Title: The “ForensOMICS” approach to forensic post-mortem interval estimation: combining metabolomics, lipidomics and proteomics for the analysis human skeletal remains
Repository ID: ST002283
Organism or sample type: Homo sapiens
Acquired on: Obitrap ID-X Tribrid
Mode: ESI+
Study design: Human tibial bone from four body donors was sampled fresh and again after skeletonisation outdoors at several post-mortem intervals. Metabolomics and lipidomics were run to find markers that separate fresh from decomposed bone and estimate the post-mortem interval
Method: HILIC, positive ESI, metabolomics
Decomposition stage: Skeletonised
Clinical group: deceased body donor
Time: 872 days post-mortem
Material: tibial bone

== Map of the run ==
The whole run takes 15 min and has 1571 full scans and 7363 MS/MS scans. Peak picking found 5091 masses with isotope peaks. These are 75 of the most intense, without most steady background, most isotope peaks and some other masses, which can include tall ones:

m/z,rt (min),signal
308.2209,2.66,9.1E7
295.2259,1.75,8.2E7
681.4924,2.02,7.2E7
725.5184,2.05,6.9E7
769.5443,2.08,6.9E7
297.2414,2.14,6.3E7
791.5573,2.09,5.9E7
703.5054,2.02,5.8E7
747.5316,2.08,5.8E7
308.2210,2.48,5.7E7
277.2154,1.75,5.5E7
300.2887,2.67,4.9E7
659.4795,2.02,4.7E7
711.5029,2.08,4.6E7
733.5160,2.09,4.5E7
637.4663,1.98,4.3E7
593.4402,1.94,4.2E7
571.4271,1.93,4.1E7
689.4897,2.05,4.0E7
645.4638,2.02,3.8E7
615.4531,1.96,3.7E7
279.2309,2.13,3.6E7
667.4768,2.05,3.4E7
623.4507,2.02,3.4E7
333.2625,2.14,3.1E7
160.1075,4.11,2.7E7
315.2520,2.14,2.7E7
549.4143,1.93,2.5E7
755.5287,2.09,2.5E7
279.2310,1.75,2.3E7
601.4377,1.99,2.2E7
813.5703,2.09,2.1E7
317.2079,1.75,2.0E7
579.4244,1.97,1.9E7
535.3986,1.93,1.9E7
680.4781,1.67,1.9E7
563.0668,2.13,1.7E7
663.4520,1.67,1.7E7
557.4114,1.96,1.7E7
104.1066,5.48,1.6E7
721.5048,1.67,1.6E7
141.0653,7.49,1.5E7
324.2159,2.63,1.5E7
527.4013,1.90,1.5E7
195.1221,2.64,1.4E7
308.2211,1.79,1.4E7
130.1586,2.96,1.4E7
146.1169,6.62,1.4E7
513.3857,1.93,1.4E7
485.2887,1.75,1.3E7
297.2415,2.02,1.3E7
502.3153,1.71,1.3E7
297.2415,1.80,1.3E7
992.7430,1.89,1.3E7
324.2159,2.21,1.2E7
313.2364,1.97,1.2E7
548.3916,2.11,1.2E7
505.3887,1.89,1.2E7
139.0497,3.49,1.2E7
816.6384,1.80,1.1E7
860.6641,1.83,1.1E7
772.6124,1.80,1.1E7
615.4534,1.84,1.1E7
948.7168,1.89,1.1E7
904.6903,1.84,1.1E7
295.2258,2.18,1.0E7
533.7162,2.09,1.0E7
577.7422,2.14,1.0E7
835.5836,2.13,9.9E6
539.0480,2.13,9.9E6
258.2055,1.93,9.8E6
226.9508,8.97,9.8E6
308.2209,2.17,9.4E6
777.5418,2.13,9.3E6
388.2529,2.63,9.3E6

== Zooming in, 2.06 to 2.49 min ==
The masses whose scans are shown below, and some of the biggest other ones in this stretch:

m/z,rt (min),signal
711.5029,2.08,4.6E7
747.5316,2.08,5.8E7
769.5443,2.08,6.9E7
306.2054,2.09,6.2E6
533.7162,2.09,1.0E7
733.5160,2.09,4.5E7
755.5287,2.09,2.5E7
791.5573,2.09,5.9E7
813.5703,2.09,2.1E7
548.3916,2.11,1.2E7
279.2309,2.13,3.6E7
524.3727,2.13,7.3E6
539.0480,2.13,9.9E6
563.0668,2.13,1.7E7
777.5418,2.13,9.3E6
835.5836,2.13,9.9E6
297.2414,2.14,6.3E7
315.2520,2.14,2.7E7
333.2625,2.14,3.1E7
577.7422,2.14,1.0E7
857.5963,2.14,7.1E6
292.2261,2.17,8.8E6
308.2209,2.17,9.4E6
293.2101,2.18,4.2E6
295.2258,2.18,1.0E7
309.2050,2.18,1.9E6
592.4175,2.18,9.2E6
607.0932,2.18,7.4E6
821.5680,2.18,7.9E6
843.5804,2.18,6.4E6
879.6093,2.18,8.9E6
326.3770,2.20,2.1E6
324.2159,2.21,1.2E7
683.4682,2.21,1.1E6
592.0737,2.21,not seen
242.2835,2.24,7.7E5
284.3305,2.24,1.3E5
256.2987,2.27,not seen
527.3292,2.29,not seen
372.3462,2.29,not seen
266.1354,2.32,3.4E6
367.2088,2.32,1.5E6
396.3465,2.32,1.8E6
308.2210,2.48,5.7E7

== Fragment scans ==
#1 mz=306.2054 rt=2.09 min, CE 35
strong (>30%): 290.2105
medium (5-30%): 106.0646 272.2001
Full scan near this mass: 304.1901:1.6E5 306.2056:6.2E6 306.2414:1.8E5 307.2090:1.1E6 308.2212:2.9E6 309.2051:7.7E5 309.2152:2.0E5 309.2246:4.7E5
Composition C18H28NO3+; not identified further.

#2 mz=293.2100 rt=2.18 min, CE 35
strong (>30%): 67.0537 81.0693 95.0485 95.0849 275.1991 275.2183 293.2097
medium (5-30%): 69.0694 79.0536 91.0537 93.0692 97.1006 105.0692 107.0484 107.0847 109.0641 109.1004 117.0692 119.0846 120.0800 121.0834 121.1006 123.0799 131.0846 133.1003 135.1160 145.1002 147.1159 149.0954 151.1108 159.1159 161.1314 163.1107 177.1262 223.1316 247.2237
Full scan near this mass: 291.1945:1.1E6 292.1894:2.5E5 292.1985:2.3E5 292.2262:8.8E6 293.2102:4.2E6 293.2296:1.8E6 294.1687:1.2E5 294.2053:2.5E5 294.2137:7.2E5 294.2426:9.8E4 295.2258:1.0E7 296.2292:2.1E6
Losses from the precursor: H2O to 275.1991.

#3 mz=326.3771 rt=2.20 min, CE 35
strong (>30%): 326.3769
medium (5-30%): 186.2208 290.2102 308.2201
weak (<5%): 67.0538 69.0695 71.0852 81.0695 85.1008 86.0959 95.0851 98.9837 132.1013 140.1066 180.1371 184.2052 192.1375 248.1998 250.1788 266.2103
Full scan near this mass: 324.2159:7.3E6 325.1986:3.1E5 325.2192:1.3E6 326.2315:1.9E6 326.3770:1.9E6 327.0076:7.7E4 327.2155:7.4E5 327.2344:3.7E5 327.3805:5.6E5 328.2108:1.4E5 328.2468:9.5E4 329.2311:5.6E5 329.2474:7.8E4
[M]+ of C22H48N; a weak lead is Didecyl-dimethylammonium, CCCCCCCCCC[N+](C)(C)CCCCCCCCCC or something close to it. The spectrum may be mixed.

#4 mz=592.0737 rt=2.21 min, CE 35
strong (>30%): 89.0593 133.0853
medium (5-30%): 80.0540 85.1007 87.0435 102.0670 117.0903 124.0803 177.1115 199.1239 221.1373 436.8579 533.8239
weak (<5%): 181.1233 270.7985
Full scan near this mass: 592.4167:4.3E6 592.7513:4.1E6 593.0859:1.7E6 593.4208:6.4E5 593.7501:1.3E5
Ranked ion formulas (unconfirmed): C14H27NO22P+ 0.78. Under C14H27NO22P+: fragments: 221.1373 C10H21O5+, 177.1115 C8H17O4+, 133.0853 C6H13O3+, 117.0903 C6H13O2+, 89.0593 C4H9O2+, 87.0435 C4H7O2+, 85.1007 C6H13+.

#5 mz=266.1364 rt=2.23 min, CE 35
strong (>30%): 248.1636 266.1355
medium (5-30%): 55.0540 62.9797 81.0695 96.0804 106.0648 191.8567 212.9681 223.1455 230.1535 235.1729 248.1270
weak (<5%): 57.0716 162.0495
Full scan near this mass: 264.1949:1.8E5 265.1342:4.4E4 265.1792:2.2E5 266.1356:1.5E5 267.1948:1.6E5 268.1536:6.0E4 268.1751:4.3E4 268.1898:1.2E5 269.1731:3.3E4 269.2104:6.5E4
Ion formula probably C12H21NNaO4+. This ion alone may not settle the call.

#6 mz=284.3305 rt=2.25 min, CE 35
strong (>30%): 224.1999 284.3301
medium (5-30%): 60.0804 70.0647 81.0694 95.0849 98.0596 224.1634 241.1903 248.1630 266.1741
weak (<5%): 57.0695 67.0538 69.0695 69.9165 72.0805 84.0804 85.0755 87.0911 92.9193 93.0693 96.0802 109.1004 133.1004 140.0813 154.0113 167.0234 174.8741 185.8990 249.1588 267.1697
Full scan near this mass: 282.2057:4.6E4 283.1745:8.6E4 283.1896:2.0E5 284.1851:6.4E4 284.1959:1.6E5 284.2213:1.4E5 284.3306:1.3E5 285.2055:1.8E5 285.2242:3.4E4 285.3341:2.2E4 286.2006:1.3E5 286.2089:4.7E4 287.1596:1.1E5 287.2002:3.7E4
Composition C19H42N+; not identified further. This scan alone may not settle the call. The spectrum may be mixed.

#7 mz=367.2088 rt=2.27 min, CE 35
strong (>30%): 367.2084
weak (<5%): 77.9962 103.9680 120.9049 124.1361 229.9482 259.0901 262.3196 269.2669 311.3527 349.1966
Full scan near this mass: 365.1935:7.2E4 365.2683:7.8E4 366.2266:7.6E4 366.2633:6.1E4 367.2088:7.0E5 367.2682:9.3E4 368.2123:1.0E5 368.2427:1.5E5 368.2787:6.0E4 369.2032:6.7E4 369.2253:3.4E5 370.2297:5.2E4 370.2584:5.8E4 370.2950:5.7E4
Ion formula probably C18H32NaO6+. This scan alone may not settle the call.

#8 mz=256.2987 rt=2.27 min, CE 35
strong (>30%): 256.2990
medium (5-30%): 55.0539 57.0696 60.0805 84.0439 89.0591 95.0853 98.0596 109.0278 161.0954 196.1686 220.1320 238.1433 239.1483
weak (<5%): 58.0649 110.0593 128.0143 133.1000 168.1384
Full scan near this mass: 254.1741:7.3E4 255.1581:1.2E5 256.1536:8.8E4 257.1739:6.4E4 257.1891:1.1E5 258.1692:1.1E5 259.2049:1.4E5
Composition C17H38N+; not identified further.

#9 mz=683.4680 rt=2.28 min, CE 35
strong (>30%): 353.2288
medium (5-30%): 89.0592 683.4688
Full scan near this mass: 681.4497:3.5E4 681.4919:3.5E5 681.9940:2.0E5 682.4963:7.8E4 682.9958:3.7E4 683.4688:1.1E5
Ion formula probably C36H68NaO10+.
Peak assignments:
  353.2288 C18H34NaO5+
  683.4688 precursor

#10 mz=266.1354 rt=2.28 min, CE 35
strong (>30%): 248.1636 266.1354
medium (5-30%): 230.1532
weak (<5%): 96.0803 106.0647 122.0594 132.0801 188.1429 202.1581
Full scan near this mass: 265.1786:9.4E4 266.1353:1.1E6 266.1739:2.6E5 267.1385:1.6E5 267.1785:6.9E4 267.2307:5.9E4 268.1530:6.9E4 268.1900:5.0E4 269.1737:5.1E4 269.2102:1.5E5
Composition C12H21NNaO4+; not identified further. This ion alone may not settle the call.

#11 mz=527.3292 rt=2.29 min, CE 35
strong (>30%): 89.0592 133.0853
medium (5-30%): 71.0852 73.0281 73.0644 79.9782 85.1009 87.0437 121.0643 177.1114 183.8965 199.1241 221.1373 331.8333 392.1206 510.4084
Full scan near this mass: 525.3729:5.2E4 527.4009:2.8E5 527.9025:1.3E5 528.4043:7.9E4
Unknown.

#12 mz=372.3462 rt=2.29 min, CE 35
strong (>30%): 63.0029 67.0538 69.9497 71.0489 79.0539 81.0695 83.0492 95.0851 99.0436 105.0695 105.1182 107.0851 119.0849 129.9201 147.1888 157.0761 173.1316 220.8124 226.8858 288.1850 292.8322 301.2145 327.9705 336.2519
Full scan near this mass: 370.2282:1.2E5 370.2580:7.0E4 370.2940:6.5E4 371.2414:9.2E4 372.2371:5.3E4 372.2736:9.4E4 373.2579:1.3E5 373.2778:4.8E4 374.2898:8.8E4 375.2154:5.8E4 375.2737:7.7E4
Ion formula probably C22H46NO3+. This scan alone may not settle the call.
Peak assignments:
  67.0538 C5H7+
  71.0489 C4H7O+
  79.0539 C6H7+
  81.0695 C6H9+
  83.0492 C5H7O+
  95.0851 C7H11+
  99.0436 C5H7O2+
  105.0695 C8H9+
  107.0851 C8H11+
  119.0849 C9H11+
  173.1316 C13H17+

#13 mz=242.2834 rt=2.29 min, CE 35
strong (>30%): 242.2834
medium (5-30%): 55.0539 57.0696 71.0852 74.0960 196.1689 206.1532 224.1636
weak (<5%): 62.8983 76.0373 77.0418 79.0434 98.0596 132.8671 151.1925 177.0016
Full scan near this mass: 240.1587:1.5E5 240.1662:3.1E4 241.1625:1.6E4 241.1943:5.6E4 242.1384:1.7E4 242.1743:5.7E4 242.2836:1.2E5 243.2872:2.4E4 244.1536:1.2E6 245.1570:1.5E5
Composition C16H36N+; not identified further.

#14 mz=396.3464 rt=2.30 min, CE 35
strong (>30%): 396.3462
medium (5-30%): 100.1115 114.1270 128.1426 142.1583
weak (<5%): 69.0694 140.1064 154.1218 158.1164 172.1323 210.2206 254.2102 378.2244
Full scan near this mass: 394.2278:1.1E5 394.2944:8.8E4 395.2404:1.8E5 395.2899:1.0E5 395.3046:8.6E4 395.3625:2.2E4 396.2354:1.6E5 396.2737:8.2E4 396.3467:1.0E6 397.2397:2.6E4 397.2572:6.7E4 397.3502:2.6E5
Likely formula C24H45NO3 ([M+H]+, ion C24H46NO3+). This scan alone may not settle the call.
Peak assignments:
  69.0694 C5H9+
  100.1115 C6H14N+
  114.1270 C7H16N+
  128.1426 C8H18N+
  140.1064 C8H14NO+
  142.1583 C9H20N+
  154.1218 C9H16NO+
  158.1164 C8H16NO2+
  172.1323 C9H18NO2+
  210.2206 C14H28N+ (loss of C10H18O3)
  254.2102 C15H28NO2+ (loss of C9H18O)
  396.3462 precursor
Chance of each structure for C24H45NO3 [M+H]+:
  4-[(hexadecanoylamino)methyl]cyclohexane-1-carboxylic acid, CCCCCCCCCCCCCCCC(=O)NCC1CCC(C(=O)O)CC1: 0.19
  other: 0.81

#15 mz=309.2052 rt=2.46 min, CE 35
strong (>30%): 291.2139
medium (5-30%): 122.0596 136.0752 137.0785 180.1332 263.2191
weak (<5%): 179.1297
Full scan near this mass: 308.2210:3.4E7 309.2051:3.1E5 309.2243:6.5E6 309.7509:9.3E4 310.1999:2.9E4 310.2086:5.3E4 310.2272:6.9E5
Composition C18H29O4+; not identified further. This scan alone may not settle the call. The spectrum may be mixed.

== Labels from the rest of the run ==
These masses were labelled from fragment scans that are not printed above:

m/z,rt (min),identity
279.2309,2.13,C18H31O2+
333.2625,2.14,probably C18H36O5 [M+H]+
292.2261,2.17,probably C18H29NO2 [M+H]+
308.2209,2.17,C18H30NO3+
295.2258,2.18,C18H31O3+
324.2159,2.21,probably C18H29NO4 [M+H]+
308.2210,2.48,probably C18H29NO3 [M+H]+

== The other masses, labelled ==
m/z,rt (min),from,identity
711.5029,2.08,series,"likely an ethoxylated polymer, in a series with steps of C2H4O"
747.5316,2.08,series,"likely an ethoxylated polymer, in a series with steps of C2H4O"
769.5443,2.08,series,"likely an ethoxylated polymer, in a series with steps of C2H4O"
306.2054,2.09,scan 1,probably C18H28NO3+
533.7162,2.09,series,"likely an ethoxylated polymer, in a series with steps of C2H4O"
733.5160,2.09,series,"likely an ethoxylated polymer, in a series with steps of C2H4O"
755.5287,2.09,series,"likely an ethoxylated polymer, in a series with steps of C2H4O"
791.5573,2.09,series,"likely an ethoxylated polymer, in a series with steps of C2H4O"
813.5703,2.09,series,"likely an ethoxylated polymer, in a series with steps of C2H4O"
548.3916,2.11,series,"likely an ethoxylated polymer, in a series with steps of C2H4O"
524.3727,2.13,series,"likely an ethoxylated polymer, in a series with steps of C2H4O"
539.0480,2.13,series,"likely an ethoxylated polymer, in a series with steps of C2H4O"
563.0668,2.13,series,"likely an ethoxylated polymer, in a series with steps of C2H4O"
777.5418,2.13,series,"likely an ethoxylated polymer, in a series with steps of C2H4O"
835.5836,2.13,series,"likely an ethoxylated polymer, in a series with steps of C2H4O"
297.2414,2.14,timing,probably [M+H-2H2O]+ of the molecule that gives 333.2625 (C18H36O5)
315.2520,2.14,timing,probably [M+H-H2O]+ of the molecule that gives 333.2625 (C18H36O5)
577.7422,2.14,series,"likely an ethoxylated polymer, in a series with steps of C2H4O"
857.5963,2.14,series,"likely an ethoxylated polymer, in a series with steps of C2H4O"
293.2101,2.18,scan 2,not assigned
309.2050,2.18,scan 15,probably C18H29O4+ (the spectrum may be mixed)
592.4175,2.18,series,"likely an ethoxylated polymer, in a series with steps of C2H4O"
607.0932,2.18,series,"likely an ethoxylated polymer, in a series with steps of C2H4O"
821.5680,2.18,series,"likely an ethoxylated polymer, in a series with steps of C2H4O"
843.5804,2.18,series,"likely an ethoxylated polymer, in a series with steps of C2H4O"
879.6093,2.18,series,"likely an ethoxylated polymer, in a series with steps of C2H4O"
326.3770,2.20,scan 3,"tentatively Didecyl-dimethylammonium or an isomer, C22H48N [M]+ (the spectrum may be mixed), usually a lab contaminant"
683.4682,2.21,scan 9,tentatively C36H68NaO10+
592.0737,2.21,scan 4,not assigned
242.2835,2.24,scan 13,probably C16H36N+
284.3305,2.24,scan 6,probably C19H42N+ (the spectrum may be mixed)
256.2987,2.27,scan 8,"probably C17H38N+ (not in the survey scan, so doubtful)"
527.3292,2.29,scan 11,not assigned
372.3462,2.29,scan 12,"tentatively C22H46NO3+ (not in the survey scan, so doubtful)"
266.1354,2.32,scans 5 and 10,tentatively C12H21NNaO4+
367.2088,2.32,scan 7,tentatively C18H32NaO6+
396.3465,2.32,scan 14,probably C24H45NO3 [M+H]+

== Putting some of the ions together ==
- At 2.14 min, 3 masses probably come from one molecule, C18H36O5: 333.2625 [M+H]+, 315.2520 [M+H-H2O]+ and 297.2414 [M+H-2H2O]+.